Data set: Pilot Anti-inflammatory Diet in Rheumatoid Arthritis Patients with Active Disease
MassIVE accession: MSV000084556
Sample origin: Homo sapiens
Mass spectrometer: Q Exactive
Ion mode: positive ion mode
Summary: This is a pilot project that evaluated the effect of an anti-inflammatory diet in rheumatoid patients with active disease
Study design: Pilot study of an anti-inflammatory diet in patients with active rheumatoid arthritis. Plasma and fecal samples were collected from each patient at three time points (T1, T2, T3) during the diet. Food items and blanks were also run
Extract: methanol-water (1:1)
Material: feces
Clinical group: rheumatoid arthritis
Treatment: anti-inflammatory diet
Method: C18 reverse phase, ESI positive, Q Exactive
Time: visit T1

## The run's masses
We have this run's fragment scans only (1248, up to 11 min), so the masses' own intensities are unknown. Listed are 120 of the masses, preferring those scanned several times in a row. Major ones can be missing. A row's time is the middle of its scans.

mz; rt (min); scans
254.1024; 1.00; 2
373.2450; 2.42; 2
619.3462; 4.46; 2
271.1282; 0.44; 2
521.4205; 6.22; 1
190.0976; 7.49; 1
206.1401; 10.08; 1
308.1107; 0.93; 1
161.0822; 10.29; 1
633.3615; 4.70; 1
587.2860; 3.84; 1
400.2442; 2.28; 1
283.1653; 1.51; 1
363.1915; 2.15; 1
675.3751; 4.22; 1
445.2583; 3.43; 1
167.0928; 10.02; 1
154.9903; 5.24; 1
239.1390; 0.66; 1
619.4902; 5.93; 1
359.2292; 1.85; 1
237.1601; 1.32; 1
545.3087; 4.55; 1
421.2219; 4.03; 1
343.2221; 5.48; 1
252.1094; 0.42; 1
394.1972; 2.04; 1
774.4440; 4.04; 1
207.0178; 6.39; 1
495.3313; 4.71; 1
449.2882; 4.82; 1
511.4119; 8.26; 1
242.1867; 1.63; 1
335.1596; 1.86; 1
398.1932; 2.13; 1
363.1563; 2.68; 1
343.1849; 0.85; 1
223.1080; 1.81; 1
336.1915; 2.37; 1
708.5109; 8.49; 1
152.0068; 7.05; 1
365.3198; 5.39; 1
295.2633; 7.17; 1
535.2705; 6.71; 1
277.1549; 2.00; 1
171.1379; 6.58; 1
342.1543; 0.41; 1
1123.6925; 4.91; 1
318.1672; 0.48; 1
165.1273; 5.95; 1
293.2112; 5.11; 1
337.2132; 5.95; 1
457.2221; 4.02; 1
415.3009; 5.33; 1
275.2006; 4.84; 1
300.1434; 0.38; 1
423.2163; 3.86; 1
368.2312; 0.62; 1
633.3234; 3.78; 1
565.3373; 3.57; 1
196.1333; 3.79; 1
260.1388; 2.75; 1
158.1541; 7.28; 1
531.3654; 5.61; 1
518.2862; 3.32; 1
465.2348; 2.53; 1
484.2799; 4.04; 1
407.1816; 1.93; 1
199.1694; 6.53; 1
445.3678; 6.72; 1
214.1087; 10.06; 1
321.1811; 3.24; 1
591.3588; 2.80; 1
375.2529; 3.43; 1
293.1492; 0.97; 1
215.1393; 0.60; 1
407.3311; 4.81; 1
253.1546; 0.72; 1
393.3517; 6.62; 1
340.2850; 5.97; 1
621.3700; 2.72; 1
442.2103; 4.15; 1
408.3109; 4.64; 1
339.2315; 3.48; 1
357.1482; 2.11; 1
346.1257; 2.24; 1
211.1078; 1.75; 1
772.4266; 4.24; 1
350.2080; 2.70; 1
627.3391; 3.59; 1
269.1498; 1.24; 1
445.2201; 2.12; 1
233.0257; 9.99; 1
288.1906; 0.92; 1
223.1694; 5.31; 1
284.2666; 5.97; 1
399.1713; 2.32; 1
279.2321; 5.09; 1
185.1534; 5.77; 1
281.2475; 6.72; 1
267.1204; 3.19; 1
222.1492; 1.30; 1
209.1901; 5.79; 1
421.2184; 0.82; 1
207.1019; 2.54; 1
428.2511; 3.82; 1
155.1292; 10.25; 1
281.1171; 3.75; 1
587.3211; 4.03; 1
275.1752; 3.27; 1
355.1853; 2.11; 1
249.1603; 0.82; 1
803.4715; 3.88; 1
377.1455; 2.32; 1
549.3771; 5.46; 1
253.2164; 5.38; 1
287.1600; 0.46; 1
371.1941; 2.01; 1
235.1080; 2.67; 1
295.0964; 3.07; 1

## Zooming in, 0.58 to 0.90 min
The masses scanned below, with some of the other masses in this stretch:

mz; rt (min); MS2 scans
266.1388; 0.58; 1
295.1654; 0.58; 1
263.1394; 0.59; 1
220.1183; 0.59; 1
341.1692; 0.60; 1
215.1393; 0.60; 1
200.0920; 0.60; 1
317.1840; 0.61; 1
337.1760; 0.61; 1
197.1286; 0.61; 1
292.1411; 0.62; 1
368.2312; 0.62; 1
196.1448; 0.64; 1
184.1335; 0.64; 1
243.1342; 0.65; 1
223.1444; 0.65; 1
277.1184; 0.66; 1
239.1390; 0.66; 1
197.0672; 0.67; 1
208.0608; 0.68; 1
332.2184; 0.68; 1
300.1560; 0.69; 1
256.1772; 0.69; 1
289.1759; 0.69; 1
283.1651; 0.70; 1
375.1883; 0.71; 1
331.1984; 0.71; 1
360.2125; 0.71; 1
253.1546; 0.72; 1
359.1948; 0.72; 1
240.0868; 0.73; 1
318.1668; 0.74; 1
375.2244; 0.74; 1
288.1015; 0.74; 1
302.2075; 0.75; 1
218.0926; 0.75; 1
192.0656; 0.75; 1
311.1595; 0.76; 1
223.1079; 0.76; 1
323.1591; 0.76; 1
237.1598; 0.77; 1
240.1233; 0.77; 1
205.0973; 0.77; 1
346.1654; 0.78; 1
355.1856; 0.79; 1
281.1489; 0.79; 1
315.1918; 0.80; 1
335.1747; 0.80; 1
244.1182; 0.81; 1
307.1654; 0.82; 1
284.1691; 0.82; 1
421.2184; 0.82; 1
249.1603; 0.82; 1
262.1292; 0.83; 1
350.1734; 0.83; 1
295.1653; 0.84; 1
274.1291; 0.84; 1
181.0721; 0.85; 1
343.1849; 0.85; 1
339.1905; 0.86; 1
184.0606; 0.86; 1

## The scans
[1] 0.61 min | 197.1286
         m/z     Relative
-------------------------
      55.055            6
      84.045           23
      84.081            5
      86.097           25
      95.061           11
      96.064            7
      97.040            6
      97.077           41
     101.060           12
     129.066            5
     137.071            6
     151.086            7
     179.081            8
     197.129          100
The ion is C10H17N2O2+. May be an in-source fragment.
Peaks:
  m/z 55.055 C4H7+ (loss of C6H10N2O2)
  m/z 84.045 C4H6NO+ (loss of C6H11NO)
  m/z 84.081 C5H10N+ (loss of C5H7NO2)
  m/z 86.097 C5H12N+ (loss of C5H5NO2)
  m/z 95.061 C5H7N2+ (loss of C5H10O2)
  m/z 97.040 C4H5N2O+ (loss of C6H12O)
  m/z 97.077 C5H9N2+ (loss of C5H8O2)
  m/z 101.060 C5H9O2+ (loss of C5H8N2)
  m/z 129.066 C5H9N2O2+ (loss of C5H8)
  m/z 137.071 C7H9N2O+ (loss of C3H8O)
  m/z 151.086 C8H11N2O+ (loss of C2H6O)
  m/z 197.129 precursor

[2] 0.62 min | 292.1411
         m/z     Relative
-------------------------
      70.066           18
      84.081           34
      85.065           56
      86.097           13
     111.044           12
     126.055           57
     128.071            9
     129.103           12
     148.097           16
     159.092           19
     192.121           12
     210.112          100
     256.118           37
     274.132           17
Tentative formulas, best first: C13H18N5O3+ 0.10. Losses from the precursor: H2O to 274.132. Fragments with one fitting formula: 159.092 C10H11N2+, 129.103 C6H13N2O+, 128.071 C6H10NO2+, 126.055 C6H8NO2+, 111.044 C6H7O2+, 86.097 C5H12N+, 85.065 C5H9O+, 84.081 C5H10N+, 70.066 C4H8N+. Commonly read as 159.092 (tryptophan immonium), 84.081 (lysine or pipecolate immonium), 70.066 (proline immonium), though other structures fit.

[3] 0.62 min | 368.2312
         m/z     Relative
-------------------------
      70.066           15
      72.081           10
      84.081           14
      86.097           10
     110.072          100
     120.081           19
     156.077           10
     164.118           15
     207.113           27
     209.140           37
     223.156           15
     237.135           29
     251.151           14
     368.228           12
Likely formula C17H29N5O4 ([M+H]+, ion C17H30N5O4+).
Peaks:
  m/z 70.066 C4H8N+
  m/z 72.081 C4H10N+
  m/z 84.081 C5H10N+
  m/z 86.097 C5H12N+
  m/z 110.072 C5H8N3+
  m/z 120.081 C8H10N+
  m/z 156.077 C6H10N3O2+
  m/z 164.118 C9H14N3+
  m/z 207.113 C11H15N2O2+ (loss of C6H15N3O2)
  m/z 209.140 C10H17N4O+ (loss of C7H13NO3)
  m/z 223.156 C11H19N4O+ (loss of C6H11NO3)
  m/z 237.135 C11H17N4O2+ (loss of C6H13NO2)
  m/z 251.151 C12H19N4O2+ (loss of C5H11NO2)
  m/z 368.228 precursor
Candidates for C17H29N5O4 [M+H]+, with the chance of each:
  17% CCC(C)C(NC(=O)C(NC(=O)C(N)Cc1cnc[nH]1)C(C)C)C(=O)O
  6% CC(C)CC(NC(=O)C(NC(=O)C(N)Cc1cnc[nH]1)C(C)C)C(=O)O
  77% not listed

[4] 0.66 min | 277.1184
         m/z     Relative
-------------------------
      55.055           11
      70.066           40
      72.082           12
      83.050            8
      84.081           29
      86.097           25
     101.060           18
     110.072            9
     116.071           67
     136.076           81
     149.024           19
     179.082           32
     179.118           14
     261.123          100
Best ion formula, uncertain: C14H17N2O4+.
Peaks:
  m/z 55.055 C4H7+
  m/z 70.066 C4H8N+
  m/z 72.082 C4H10N+
  m/z 83.050 C5H7O+ (loss of C9H10N2O3)
  m/z 84.081 C5H10N+ (loss of C9H7NO4)
  m/z 86.097 C5H12N+ (loss of C9H5NO4)
  m/z 101.060 C5H9O2+ (loss of C9H8N2O2)
  m/z 116.071 C5H10NO2+ (loss of C9H7NO2)
  m/z 136.076 C8H10NO+ (loss of C6H7NO3)
  m/z 149.024 C8H5O3+ (loss of C6H12N2O)
  m/z 179.082 C9H11N2O2+ (loss of C5H6O2)
  m/z 179.118 C10H15N2O+ (loss of C4H2O3)

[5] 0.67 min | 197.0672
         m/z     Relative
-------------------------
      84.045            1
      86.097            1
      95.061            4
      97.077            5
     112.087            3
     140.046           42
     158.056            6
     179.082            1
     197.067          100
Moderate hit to 1,7-dimethyluric acid, Cn1c(=O)[nH]c2[nH]c(=O)n(C)c2c1=O; C7H8N4O3 as [M+H]+. The formula is firmer than the structure.
Peaks:
  m/z 140.046 C5H6N3O2+ (loss of C2H3NO)
  m/z 158.056 C5H8N3O3+ (loss of C2HN)
  m/z 197.067 precursor

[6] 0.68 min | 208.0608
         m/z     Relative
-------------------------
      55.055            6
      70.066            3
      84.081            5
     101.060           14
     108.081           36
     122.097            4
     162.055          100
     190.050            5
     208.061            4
Likely formula C10H9NO4 ([M+H]+, ion C10H10NO4+).
Peaks:
  m/z 55.055 C4H7+ (loss of C6H3NO4)
  m/z 108.081 C7H10N+ (loss of C3O4)
  m/z 162.055 C9H8NO2+ (loss of CH2O2)
  m/z 190.050 C10H8NO3+ (loss of H2O)
  m/z 208.061 precursor

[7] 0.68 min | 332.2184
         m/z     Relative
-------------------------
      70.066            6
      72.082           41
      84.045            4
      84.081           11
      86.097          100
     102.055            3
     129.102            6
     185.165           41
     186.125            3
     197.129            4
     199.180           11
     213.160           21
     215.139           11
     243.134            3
Likely formula C15H29N3O5 ([M+H]+, ion C15H30N3O5+).
Peaks:
  m/z 70.066 C4H8N+
  m/z 72.082 C4H10N+
  m/z 84.045 C4H6NO+
  m/z 84.081 C5H10N+
  m/z 86.097 C5H12N+
  m/z 129.102 C6H13N2O+
  m/z 185.165 C10H21N2O+ (loss of C5H9NO4)
  m/z 199.180 C11H23N2O+ (loss of C4H7NO4)
  m/z 213.160 C11H21N2O2+ (loss of C4H9NO3)
  m/z 215.139 C10H19N2O3+ (loss of C5H11NO2)
Candidates for C15H29N3O5 [M+H]+, with the chance of each:
  9% Leu-Val-Thr, CC(C)CC(N)C(=O)NC(C(=O)NC(C(=O)O)C(C)O)C(C)C
  3% Ile-Val-Thr, CCC(C)C(N)C(=O)NC(C(=O)NC(C(=O)O)C(C)O)C(C)C
  88% not listed

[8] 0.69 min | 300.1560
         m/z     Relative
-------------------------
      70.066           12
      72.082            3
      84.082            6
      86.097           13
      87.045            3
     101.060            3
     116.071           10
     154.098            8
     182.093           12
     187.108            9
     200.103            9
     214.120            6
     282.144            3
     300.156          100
Best ion formula, uncertain: C13H22N3O5+. A better scan would help confirm this.
Peaks:
  m/z 70.066 C4H8N+
  m/z 72.082 C4H10N+
  m/z 84.082 C5H10N+
  m/z 86.097 C5H12N+
  m/z 87.045 C4H7O2+
  m/z 101.060 C5H9O2+ (loss of C8H13N3O3)
  m/z 116.071 C5H10NO2+ (loss of C8H12N2O3)
  m/z 154.098 C7H12N3O+ (loss of C6H10O4)
  m/z 182.093 C8H12N3O2+ (loss of C5H10O3)
  m/z 187.108 C8H15N2O3+ (loss of C5H7NO2)
  m/z 214.120 C9H16N3O3+ (loss of C4H6O2)
  m/z 300.156 precursor

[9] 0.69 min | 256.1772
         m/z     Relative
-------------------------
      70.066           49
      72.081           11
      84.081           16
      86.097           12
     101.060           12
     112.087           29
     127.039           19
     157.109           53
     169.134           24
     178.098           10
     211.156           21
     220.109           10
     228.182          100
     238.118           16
Best ion formula, uncertain: C11H22N5O2+.
Peaks:
  m/z 70.066 C4H8N+ (loss of C7H14N4O2)
  m/z 72.081 C4H10N+ (loss of C7H12N4O2)
  m/z 84.081 C5H10N+ (loss of C6H12N4O2)
  m/z 86.097 C5H12N+ (loss of C6H10N4O2)
  m/z 101.060 C5H9O2+ (loss of C6H13N5)
  m/z 112.087 C5H10N3+ (loss of C6H12N2O2)
  m/z 157.109 C6H13N4O+ (loss of C5H9NO)
  m/z 169.134 C9H17N2O+ (loss of C2H5N3O)
  m/z 178.098 C9H12N3O+
  m/z 211.156 C10H19N4O+ (loss of CH3NO)
  m/z 228.182 C10H22N5O+ (loss of CO)

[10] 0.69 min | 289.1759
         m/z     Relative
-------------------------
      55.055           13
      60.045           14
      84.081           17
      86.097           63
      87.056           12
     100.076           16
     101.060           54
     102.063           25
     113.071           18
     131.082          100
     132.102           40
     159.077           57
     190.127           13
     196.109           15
The ion is C13H25N2O5+.
Peaks:
  m/z 55.055 C4H7+
  m/z 60.045 C2H6NO+
  m/z 84.081 C5H10N+
  m/z 86.097 C5H12N+
  m/z 87.056 C3H7N2O+
  m/z 100.076 C5H10NO+ (loss of C8H15NO4)
  m/z 101.060 C5H9O2+ (loss of C8H16N2O3)
  m/z 113.071 C5H9N2O+ (loss of C8H16O4)
  m/z 131.082 C5H11N2O2+ (loss of C8H14O3)
  m/z 132.102 C6H14NO2+ (loss of C7H11NO3)
  m/z 159.077 C6H11N2O3+ (loss of C7H14O2)

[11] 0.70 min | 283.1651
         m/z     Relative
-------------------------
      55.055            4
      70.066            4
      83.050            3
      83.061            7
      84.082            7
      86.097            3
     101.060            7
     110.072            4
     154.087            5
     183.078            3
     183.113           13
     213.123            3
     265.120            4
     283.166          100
Best ion formula, uncertain: C14H23N2O4+.
Peaks:
  m/z 55.055 C4H7+
  m/z 70.066 C4H8N+
  m/z 83.050 C5H7O+
  m/z 83.061 C4H7N2+
  m/z 84.082 C5H10N+ (loss of C9H13NO4)
  m/z 86.097 C5H12N+ (loss of C9H11NO4)
  m/z 101.060 C5H9O2+ (loss of C9H14N2O2)
  m/z 154.087 C8H12NO2+ (loss of C6H11NO2)
  m/z 183.078 C8H11N2O3+ (loss of C6H12O)
  m/z 183.113 C9H15N2O2+ (loss of C5H8O2)
  m/z 283.166 precursor

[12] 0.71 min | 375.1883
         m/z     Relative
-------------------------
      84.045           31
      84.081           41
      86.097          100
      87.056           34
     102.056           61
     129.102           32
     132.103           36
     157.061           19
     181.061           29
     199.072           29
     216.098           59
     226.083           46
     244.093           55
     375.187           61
Likely formula C15H26N4O7 ([M+H]+, ion C15H27N4O7+).
Peaks:
  m/z 84.045 C4H6NO+
  m/z 84.081 C5H10N+
  m/z 86.097 C5H12N+
  m/z 87.056 C3H7N2O+
  m/z 102.056 C4H8NO2+
  m/z 129.102 C6H13N2O+
  m/z 132.103 C6H14NO2+
  m/z 157.061 C6H9N2O3+
  m/z 181.061 C8H9N2O3+ (loss of C7H18N2O4)
  m/z 199.072 C8H11N2O4+ (loss of C7H16N2O3)
  m/z 216.098 C8H14N3O4+ (loss of C7H13NO3)
  m/z 226.083 C9H12N3O4+ (loss of C6H15NO3)
  m/z 244.093 C9H14N3O5+ (loss of C6H13NO2)
  m/z 375.187 precursor
Candidates for C15H26N4O7 [M+H]+, with the chance of each:
  9% Asn-Glu-Ile, CCC(C)C(NC(=O)C(CCC(=O)O)NC(=O)C(N)CC(N)=O)C(=O)O
  6% Asn-Glu-Leu, CC(C)CC(NC(=O)C(CCC(=O)O)NC(=O)C(N)CC(N)=O)C(=O)O
  85% not listed

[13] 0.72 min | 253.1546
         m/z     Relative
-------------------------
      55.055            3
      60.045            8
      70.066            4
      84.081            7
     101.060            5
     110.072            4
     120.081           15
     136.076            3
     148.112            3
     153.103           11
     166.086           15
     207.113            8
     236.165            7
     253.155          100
Best ion formula, uncertain: C13H21N2O3+. The call may need more than this one scan.
Peaks:
  m/z 55.055 C4H7+ (loss of C9H14N2O3)
  m/z 60.045 C2H6NO+ (loss of C11H15NO2)
  m/z 70.066 C4H8N+ (loss of C9H13NO3)
  m/z 84.081 C5H10N+ (loss of C8H11NO3)
  m/z 101.060 C5H9O2+ (loss of C8H12N2O)
  m/z 120.081 C8H10N+ (loss of C5H11NO3)
  m/z 136.076 C8H10NO+ (loss of C5H11NO2)
  m/z 148.112 C10H14N+ (loss of C3H7NO3)
  m/z 153.103 C8H13N2O+ (loss of C5H8O2)
  m/z 166.086 C9H12NO2+ (loss of C4H9NO)
  m/z 253.155 precursor

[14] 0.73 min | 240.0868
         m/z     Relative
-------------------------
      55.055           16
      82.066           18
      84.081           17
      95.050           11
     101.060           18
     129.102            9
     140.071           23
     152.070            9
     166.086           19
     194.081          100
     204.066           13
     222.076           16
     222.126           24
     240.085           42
Likely formula C11H13NO5 ([M+H]+, ion C11H14NO5+).
Peaks:
  m/z 55.055 C4H7+ (loss of C7H7NO5)
  m/z 82.066 C5H8N+ (loss of C6H6O5)
  m/z 84.081 C5H10N+ (loss of C6H4O5)
  m/z 95.050 C6H7O+ (loss of C5H7NO4)
  m/z 101.060 C5H9O2+ (loss of C6H5NO3)
  m/z 140.071 C7H10NO2+ (loss of C4H4O3)
  m/z 152.070 C8H10NO2+ (loss of C3H4O3)
  m/z 166.086 C9H12NO2+ (loss of C2H2O3)
  m/z 194.081 C10H12NO3+ (loss of CH2O2)
  m/z 204.066 C11H10NO3+ (loss of 2 H2O)
  m/z 240.085 precursor

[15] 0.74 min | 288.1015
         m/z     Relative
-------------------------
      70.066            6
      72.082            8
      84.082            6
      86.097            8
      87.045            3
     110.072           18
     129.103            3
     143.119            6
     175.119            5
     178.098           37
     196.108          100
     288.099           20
Tentative formulas, best first: C11H18N3O4S+ 0.53. The first would be C11H17N3O4S as [M+H]+. Assuming C11H18N3O4S+: fragment formulas: 196.108 C9H14N3O2+, 178.098 C9H12N3O+, 143.119 C7H15N2O+, 110.072 C5H8N3+, 86.097 C5H12N+, 84.082 C5H10N+, 72.082 C4H10N+, 70.066 C4H8N+.

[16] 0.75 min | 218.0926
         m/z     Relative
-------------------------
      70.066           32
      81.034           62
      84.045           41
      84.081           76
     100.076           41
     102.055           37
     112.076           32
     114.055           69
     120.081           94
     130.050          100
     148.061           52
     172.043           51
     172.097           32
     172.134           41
Best ion formula, uncertain: C11H12N3O2+. This ion alone may not settle the call.

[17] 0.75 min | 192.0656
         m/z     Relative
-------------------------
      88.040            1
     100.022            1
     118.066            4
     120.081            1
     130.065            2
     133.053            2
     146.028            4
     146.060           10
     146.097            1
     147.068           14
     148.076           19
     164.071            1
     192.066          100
Likely formula C10H9NO3 ([M+H]+, ion C10H10NO3+).
Peaks:
  m/z 88.040 C3H6NO2+ (loss of C7H4O)
  m/z 118.066 C8H8N+ (loss of C2H2O3)
  m/z 120.081 C8H10N+ (loss of C2O3)
  m/z 130.065 C9H8N+ (loss of CH2O3)
  m/z 133.053 C8H7NO+•
  m/z 146.060 C9H8NO+ (loss of CH2O2)
  m/z 147.068 C9H9NO+•
  m/z 148.076 C9H10NO+ (loss of CO2)
  m/z 164.071 C9H10NO2+ (loss of CO)
  m/z 192.066 precursor

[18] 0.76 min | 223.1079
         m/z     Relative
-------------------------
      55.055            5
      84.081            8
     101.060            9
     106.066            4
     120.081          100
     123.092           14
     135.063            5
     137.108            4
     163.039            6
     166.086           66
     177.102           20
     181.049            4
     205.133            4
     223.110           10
The ion is C11H15N2O3+.
Peaks:
  m/z 55.055 C4H7+ (loss of C7H8N2O3)
  m/z 84.081 C5H10N+ (loss of C6H5NO3)
  m/z 101.060 C5H9O2+ (loss of C6H6N2O)
  m/z 120.081 C8H10N+ (loss of C3H5NO3)
  m/z 123.092 C7H11N2+ (loss of C4H4O3)
  m/z 163.039 C9H7O3+ (loss of C2H8N2)
  m/z 166.086 C9H12NO2+ (loss of C2H3NO)
  m/z 177.102 C10H13N2O+ (loss of CH2O2)
  m/z 223.110 precursor

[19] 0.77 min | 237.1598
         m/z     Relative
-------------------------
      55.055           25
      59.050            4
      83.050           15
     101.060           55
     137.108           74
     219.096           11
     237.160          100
The ion is C13H21N2O2+.
Peaks:
  m/z 55.055 C4H7+ (loss of C9H14N2O2)
  m/z 59.050 C3H7O+ (loss of C10H14N2O)
  m/z 83.050 C5H7O+ (loss of C8H14N2O)
  m/z 101.060 C5H9O2+ (loss of C8H12N2)
  m/z 137.108 C8H13N2+ (loss of C5H8O2)
  m/z 237.160 precursor

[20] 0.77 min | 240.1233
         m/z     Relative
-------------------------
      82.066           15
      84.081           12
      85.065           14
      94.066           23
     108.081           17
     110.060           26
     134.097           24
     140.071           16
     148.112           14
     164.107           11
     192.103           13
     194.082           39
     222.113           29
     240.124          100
The ion is C12H18NO4+.
Peaks:
  m/z 82.066 C5H8N+ (loss of C7H10O4)
  m/z 84.081 C5H10N+ (loss of C7H8O4)
  m/z 85.065 C5H9O+ (loss of C7H9NO3)
  m/z 94.066 C6H8N+ (loss of C6H10O4)
  m/z 108.081 C7H10N+ (loss of C5H8O4)
  m/z 110.060 C6H8NO+ (loss of C6H10O3)
  m/z 134.097 C9H12N+ (loss of C3H6O4)
  m/z 140.071 C7H10NO2+ (loss of C5H8O2)
  m/z 148.112 C10H14N+ (loss of C2H4O4)
  m/z 164.107 C10H14NO+ (loss of C2H4O3)
  m/z 192.103 C11H14NO2+ (loss of CH4O2)
  m/z 194.082 C10H12NO3+ (loss of C2H6O)
  m/z 222.113 C12H16NO3+ (loss of H2O)
  m/z 240.124 precursor

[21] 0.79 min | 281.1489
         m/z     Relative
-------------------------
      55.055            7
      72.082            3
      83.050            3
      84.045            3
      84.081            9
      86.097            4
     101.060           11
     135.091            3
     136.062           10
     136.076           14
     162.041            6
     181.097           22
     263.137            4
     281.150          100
Losses from the precursor: C6H10O4 to 135.091. Fragments with one fitting formula: 136.076 C8H10NO+, 136.062 C5H6N5+, 101.060 C5H9O2+, 86.097 C5H12N+, 84.081 C5H10N+, 84.045 C4H6NO+, 83.050 C5H7O+, 72.082 C4H10N+. Commonly read as 136.076 (tyrosine immonium), 136.062 (protonated adenine), 86.097 (leucine or isoleucine immonium), though other structures fit.

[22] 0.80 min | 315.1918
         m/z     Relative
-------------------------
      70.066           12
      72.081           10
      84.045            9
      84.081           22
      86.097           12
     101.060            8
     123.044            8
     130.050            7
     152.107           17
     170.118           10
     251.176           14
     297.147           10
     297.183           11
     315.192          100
Best ion formula, uncertain: C15H27N2O5+.
Peaks:
  m/z 70.066 C4H8N+
  m/z 72.081 C4H10N+
  m/z 84.045 C4H6NO+
  m/z 84.081 C5H10N+
  m/z 86.097 C5H12N+
  m/z 101.060 C5H9O2+
  m/z 123.044 C7H7O2+ (loss of C8H20N2O3)
  m/z 130.050 C5H8NO3+ (loss of C10H19NO2)
  m/z 152.107 C9H14NO+ (loss of C6H13NO4)
  m/z 170.118 C9H16NO2+ (loss of C6H11NO3)
  m/z 251.176 C14H23N2O2+ (loss of CH2O2 + H2O)
  m/z 297.183 C15H25N2O4+ (loss of H2O)
  m/z 315.192 precursor

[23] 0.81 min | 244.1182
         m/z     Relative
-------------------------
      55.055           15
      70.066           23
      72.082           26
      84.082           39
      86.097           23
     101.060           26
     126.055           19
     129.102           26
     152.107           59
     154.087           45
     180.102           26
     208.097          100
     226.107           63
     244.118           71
Likely formula C11H17NO5 ([M+H]+, ion C11H18NO5+).
Peaks:
  m/z 55.055 C4H7+ (loss of C7H11NO5)
  m/z 70.066 C4H8N+ (loss of C7H10O5)
  m/z 72.082 C4H10N+ (loss of C7H8O5)
  m/z 84.082 C5H10N+ (loss of C6H8O5)
  m/z 86.097 C5H12N+ (loss of C6H6O5)
  m/z 101.060 C5H9O2+ (loss of C6H9NO3)
  m/z 126.055 C6H8NO2+ (loss of C5H10O3)
  m/z 152.107 C9H14NO+ (loss of C2H4O4)
  m/z 154.087 C8H12NO2+ (loss of C3H6O3)
  m/z 180.102 C10H14NO2+ (loss of CH2O2 + H2O)
  m/z 208.097 C11H14NO3+ (loss of 2 H2O)
  m/z 244.118 precursor
Candidates for C11H17NO5 [M+H]+, with the chance of each:
  13% CC(C)C(NC(=O)CC=CCC(=O)O)C(=O)O (in silico)
  6% CC(C(=O)O)=C(C)C(=O)NC(C(=O)O)C(C)C
  81% not listed

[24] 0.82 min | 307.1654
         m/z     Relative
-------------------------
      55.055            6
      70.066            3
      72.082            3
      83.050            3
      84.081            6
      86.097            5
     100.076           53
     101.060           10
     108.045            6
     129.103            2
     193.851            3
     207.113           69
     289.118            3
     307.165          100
Best ion formula, uncertain: C16H23N2O4+. This ion alone may not settle the call.
Peaks:
  m/z 55.055 C4H7+
  m/z 70.066 C4H8N+
  m/z 72.082 C4H10N+
  m/z 83.050 C5H7O+
  m/z 84.081 C5H10N+
  m/z 86.097 C5H12N+
  m/z 100.076 C5H10NO+
  m/z 101.060 C5H9O2+
  m/z 108.045 C6H6NO+ (loss of C10H17NO3)
  m/z 207.113 C11H15N2O2+ (loss of C5H8O2)
  m/z 307.165 precursor

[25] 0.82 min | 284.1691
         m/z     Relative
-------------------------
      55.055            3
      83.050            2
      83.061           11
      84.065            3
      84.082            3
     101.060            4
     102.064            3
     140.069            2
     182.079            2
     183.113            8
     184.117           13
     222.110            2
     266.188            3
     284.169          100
Fragments with one fitting formula: 101.060 C5H9O2+, 84.082 C5H10N+, 83.061 C4H7N2+, 83.050 C5H7O+. Commonly read as 84.082 (lysine or pipecolate immonium), though other structures fit.

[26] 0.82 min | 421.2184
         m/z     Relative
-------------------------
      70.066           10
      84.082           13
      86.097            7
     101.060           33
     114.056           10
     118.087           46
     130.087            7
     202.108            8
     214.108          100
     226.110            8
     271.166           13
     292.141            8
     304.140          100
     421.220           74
Tentative formulas, best first: C18H33N2O9+ 0.65. Assuming C18H33N2O9+: assigned product ions: 304.140 C13H22NO7+, 292.141 C12H22NO7+, 271.166 C13H23N2O4+, 214.108 C10H16NO4+, 202.108 C9H16NO4+, 130.087 C6H12NO2+, 118.087 C5H12NO2+, 114.056 C5H8NO2+, 101.060 C5H9O2+, 86.097 C5H12N+, 84.082 C5H10N+, 70.066 C4H8N+.

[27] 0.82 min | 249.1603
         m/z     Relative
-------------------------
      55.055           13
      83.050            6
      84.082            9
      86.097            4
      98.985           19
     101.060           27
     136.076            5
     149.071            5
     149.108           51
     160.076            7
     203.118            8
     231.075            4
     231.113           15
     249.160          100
Losses from the precursor: C2H6O to 203.118. Fragments with one fitting formula: 149.108 C9H13N2+, 136.076 C8H10NO+, 101.060 C5H9O2+, 86.097 C5H12N+, 84.082 C5H10N+, 83.050 C5H7O+. Commonly read as 84.082 (lysine or pipecolate immonium), though other structures fit.

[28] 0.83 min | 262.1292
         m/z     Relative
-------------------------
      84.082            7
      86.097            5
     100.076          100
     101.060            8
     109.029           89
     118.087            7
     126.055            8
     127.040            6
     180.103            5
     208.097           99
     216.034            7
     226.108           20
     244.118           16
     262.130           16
Likely formula C11H19NO6 ([M+H]+, ion C11H20NO6+).
Peaks:
  m/z 84.082 C5H10N+ (loss of C6H10O6)
  m/z 86.097 C5H12N+ (loss of C6H8O6)
  m/z 100.076 C5H10NO+ (loss of C6H10O5)
  m/z 101.060 C5H9O2+ (loss of C6H11NO4)
  m/z 109.029 C6H5O2+
  m/z 118.087 C5H12NO2+ (loss of C6H8O4)
  m/z 126.055 C6H8NO2+ (loss of C5H12O4)
  m/z 127.040 C6H7O3+ (loss of C5H13NO3)
  m/z 180.103 C10H14NO2+
  m/z 208.097 C11H14NO3+ (loss of 3 H2O)
  m/z 226.108 C11H16NO4+ (loss of 2 H2O)
  m/z 244.118 C11H18NO5+ (loss of H2O)
  m/z 262.130 precursor
Candidates for C11H19NO6 [M+H]+, with the chance of each:
  14% CC(O)(CC(=O)O)CC(=O)NCCCCC(=O)O (in silico)
  86% not listed

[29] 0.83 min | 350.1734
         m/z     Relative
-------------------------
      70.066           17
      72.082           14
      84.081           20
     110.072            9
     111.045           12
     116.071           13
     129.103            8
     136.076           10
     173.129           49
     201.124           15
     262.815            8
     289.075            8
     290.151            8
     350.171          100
Fragments with one fitting formula: 173.129 C8H17N2O2+, 136.076 C8H10NO+, 129.103 C6H13N2O+, 116.071 C5H10NO2+, 111.045 C6H7O2+, 110.072 C5H8N3+, 84.081 C5H10N+, 72.082 C4H10N+, 70.066 C4H8N+. Commonly read as 136.076 (tyrosine immonium), 110.072 (histidine immonium), 84.081 (lysine or pipecolate immonium), though other structures fit.

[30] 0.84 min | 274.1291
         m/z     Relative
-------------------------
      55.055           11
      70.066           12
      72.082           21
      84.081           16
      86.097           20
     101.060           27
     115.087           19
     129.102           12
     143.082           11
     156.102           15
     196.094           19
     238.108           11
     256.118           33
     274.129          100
Best ion formula, uncertain: C12H20NO6+.
Peaks:
  m/z 55.055 C4H7+
  m/z 70.066 C4H8N+
  m/z 72.082 C4H10N+
  m/z 84.081 C5H10N+ (loss of C7H10O6)
  m/z 86.097 C5H12N+ (loss of C7H8O6)
  m/z 101.060 C5H9O2+ (loss of C7H11NO4)
  m/z 156.102 C8H14NO2+ (loss of C4H6O4)
  m/z 238.108 C12H16NO4+ (loss of 2 H2O)
  m/z 256.118 C12H18NO5+ (loss of H2O)
  m/z 274.129 precursor

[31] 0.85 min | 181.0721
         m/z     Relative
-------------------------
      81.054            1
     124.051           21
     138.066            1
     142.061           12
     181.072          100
Likely Theophylline, Cn1c(=O)c2[nH]cnc2n(C)c1=O (C7H8N4O2, [M+H]+).
Peaks:
  m/z 124.051 C5H6N3O+ (loss of C2H3NO)
  m/z 142.061 C5H8N3O2+ (loss of C2HN)
  m/z 181.072 precursor
Candidates for C7H8N4O2 [M+H]+, with the chance of each:
  75% Theophylline, Cn1c(=O)c2[nH]cnc2n(C)c1=O
  9% Paraxanthine, Cn1c(O)nc2ncn(C)c2c1=O
  4% 1,9-dimethyl-3H-purine-2,6-dione, Cn1c(=O)[nH]c2c(ncn2C)c1=O
  12% not listed

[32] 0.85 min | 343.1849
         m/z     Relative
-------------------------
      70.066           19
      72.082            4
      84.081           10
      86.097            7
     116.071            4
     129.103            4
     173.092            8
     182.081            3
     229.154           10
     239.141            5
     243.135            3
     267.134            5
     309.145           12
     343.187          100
Fragments with one fitting formula: 173.092 C7H13N2O3+, 129.103 C6H13N2O+, 116.071 C5H10NO2+, 86.097 C5H12N+, 84.081 C5H10N+, 72.082 C4H10N+, 70.066 C4H8N+. Commonly read as 86.097 (leucine or isoleucine immonium), 84.081 (lysine or pipecolate immonium), 70.066 (proline immonium), though other structures fit.

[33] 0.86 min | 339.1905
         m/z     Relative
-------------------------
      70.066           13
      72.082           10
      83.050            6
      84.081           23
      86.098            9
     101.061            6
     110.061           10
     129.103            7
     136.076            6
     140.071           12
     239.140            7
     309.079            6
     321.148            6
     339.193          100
Fragments with one fitting formula: 140.071 C7H10NO2+, 136.076 C8H10NO+, 129.103 C6H13N2O+, 110.061 C6H8NO+, 101.061 C5H9O2+, 84.081 C5H10N+, 72.082 C4H10N+. Commonly read as 136.076 (tyrosine immonium), 84.081 (lysine or pipecolate immonium), though other structures fit.

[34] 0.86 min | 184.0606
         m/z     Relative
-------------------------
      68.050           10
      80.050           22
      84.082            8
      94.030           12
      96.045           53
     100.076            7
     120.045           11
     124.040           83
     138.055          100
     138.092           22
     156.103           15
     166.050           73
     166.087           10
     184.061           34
Likely formula C8H9NO4 ([M+H]+, ion C8H10NO4+).
Peaks:
  m/z 68.050 C4H6N+ (loss of C4H4O4)
  m/z 80.050 C5H6N+ (loss of C3H4O4)
  m/z 84.082 C5H10N+ (loss of C3O4)
  m/z 94.030 C5H4NO+ (loss of C3H6O3)
  m/z 96.045 C5H6NO+ (loss of C3H4O3)
  m/z 100.076 C5H10NO+ (loss of C3O3)
  m/z 120.045 C7H6NO+ (loss of CH2O2 + H2O)
  m/z 124.040 C6H6NO2+ (loss of C2H4O2)
  m/z 138.055 C7H8NO2+ (loss of CH2O2)
  m/z 166.050 C8H8NO3+ (loss of H2O)
  m/z 184.061 precursor
Candidates for C8H9NO4 [M+H]+, with the chance of each:
  7% 2-(1H-pyrrol-2-yl)butanedioic acid, O=C(O)CC(C(=O)O)c1ccc[nH]1
  5% 2-pyrrol-1-ylbutanedioic acid, O=C(O)CC(C(=O)O)n1cccc1
  3% 3-(2-carboxyethyl)-1H-pyrrole-2-carboxylic acid, O=C(O)CCc1cc[nH]c1C(=O)O
  85% not listed

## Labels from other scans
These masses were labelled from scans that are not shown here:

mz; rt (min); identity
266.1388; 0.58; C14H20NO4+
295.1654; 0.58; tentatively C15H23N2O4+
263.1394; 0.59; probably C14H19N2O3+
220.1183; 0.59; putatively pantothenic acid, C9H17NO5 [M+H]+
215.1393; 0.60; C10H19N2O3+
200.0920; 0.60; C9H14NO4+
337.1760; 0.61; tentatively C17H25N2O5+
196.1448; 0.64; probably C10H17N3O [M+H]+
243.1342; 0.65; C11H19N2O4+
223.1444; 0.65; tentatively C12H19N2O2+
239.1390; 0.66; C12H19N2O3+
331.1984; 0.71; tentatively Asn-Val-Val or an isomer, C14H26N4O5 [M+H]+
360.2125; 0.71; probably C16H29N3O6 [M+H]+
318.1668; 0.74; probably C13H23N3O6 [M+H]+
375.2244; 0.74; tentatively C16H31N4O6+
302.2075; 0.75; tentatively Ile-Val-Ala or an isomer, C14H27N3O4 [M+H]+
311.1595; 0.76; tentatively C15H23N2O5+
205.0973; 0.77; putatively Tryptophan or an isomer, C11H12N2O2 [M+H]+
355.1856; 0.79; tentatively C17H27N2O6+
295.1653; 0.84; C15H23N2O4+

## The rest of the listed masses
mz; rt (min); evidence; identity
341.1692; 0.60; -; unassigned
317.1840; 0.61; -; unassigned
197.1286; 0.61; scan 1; C10H17N2O2+
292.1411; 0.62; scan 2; unassigned
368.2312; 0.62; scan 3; probably C17H29N5O4 [M+H]+
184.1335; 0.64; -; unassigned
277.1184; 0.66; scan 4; tentatively C14H17N2O4+
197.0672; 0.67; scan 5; tentatively 1,7-dimethyluric acid or an isomer, C7H8N4O3 [M+H]+
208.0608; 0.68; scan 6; probably C10H9NO4 [M+H]+
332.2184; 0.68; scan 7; probably C15H29N3O5 [M+H]+
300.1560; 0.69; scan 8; tentatively C13H22N3O5+
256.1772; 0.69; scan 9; tentatively C11H22N5O2+
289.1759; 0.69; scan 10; C13H25N2O5+
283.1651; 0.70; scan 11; tentatively C14H23N2O4+
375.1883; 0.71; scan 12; probably C15H26N4O7 [M+H]+
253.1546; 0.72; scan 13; tentatively C13H21N2O3+
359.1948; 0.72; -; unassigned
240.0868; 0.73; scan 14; probably C11H13NO5 [M+H]+
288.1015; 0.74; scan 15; unassigned
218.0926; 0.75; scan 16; tentatively C11H12N3O2+
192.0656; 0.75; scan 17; probably C10H9NO3 [M+H]+
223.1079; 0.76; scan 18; C11H15N2O3+
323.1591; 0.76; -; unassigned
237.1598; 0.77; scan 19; C13H21N2O2+
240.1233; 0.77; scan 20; C12H18NO4+
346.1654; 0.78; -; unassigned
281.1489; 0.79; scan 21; unassigned
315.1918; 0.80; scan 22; tentatively C15H27N2O5+
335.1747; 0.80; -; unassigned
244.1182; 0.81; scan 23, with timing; probably [M+H-H2O]+ of the molecule that gives 262.1292 (C11H19NO6)
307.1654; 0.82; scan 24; tentatively C16H23N2O4+
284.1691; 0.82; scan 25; unassigned
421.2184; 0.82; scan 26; unassigned
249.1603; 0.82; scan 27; unassigned
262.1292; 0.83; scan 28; probably C11H19NO6 [M+H]+
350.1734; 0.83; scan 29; unassigned
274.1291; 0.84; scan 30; tentatively C12H20NO6+
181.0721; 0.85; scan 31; likely Theophylline, C7H8N4O2 [M+H]+
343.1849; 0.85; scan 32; unassigned
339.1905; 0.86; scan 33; unassigned
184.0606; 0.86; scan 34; probably C8H9NO4 [M+H]+

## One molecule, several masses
- At 0.83 min, 2 masses probably come from one molecule, C11H19NO6: 262.1292 [M+H]+ and 244.1182 [M+H-H2O]+.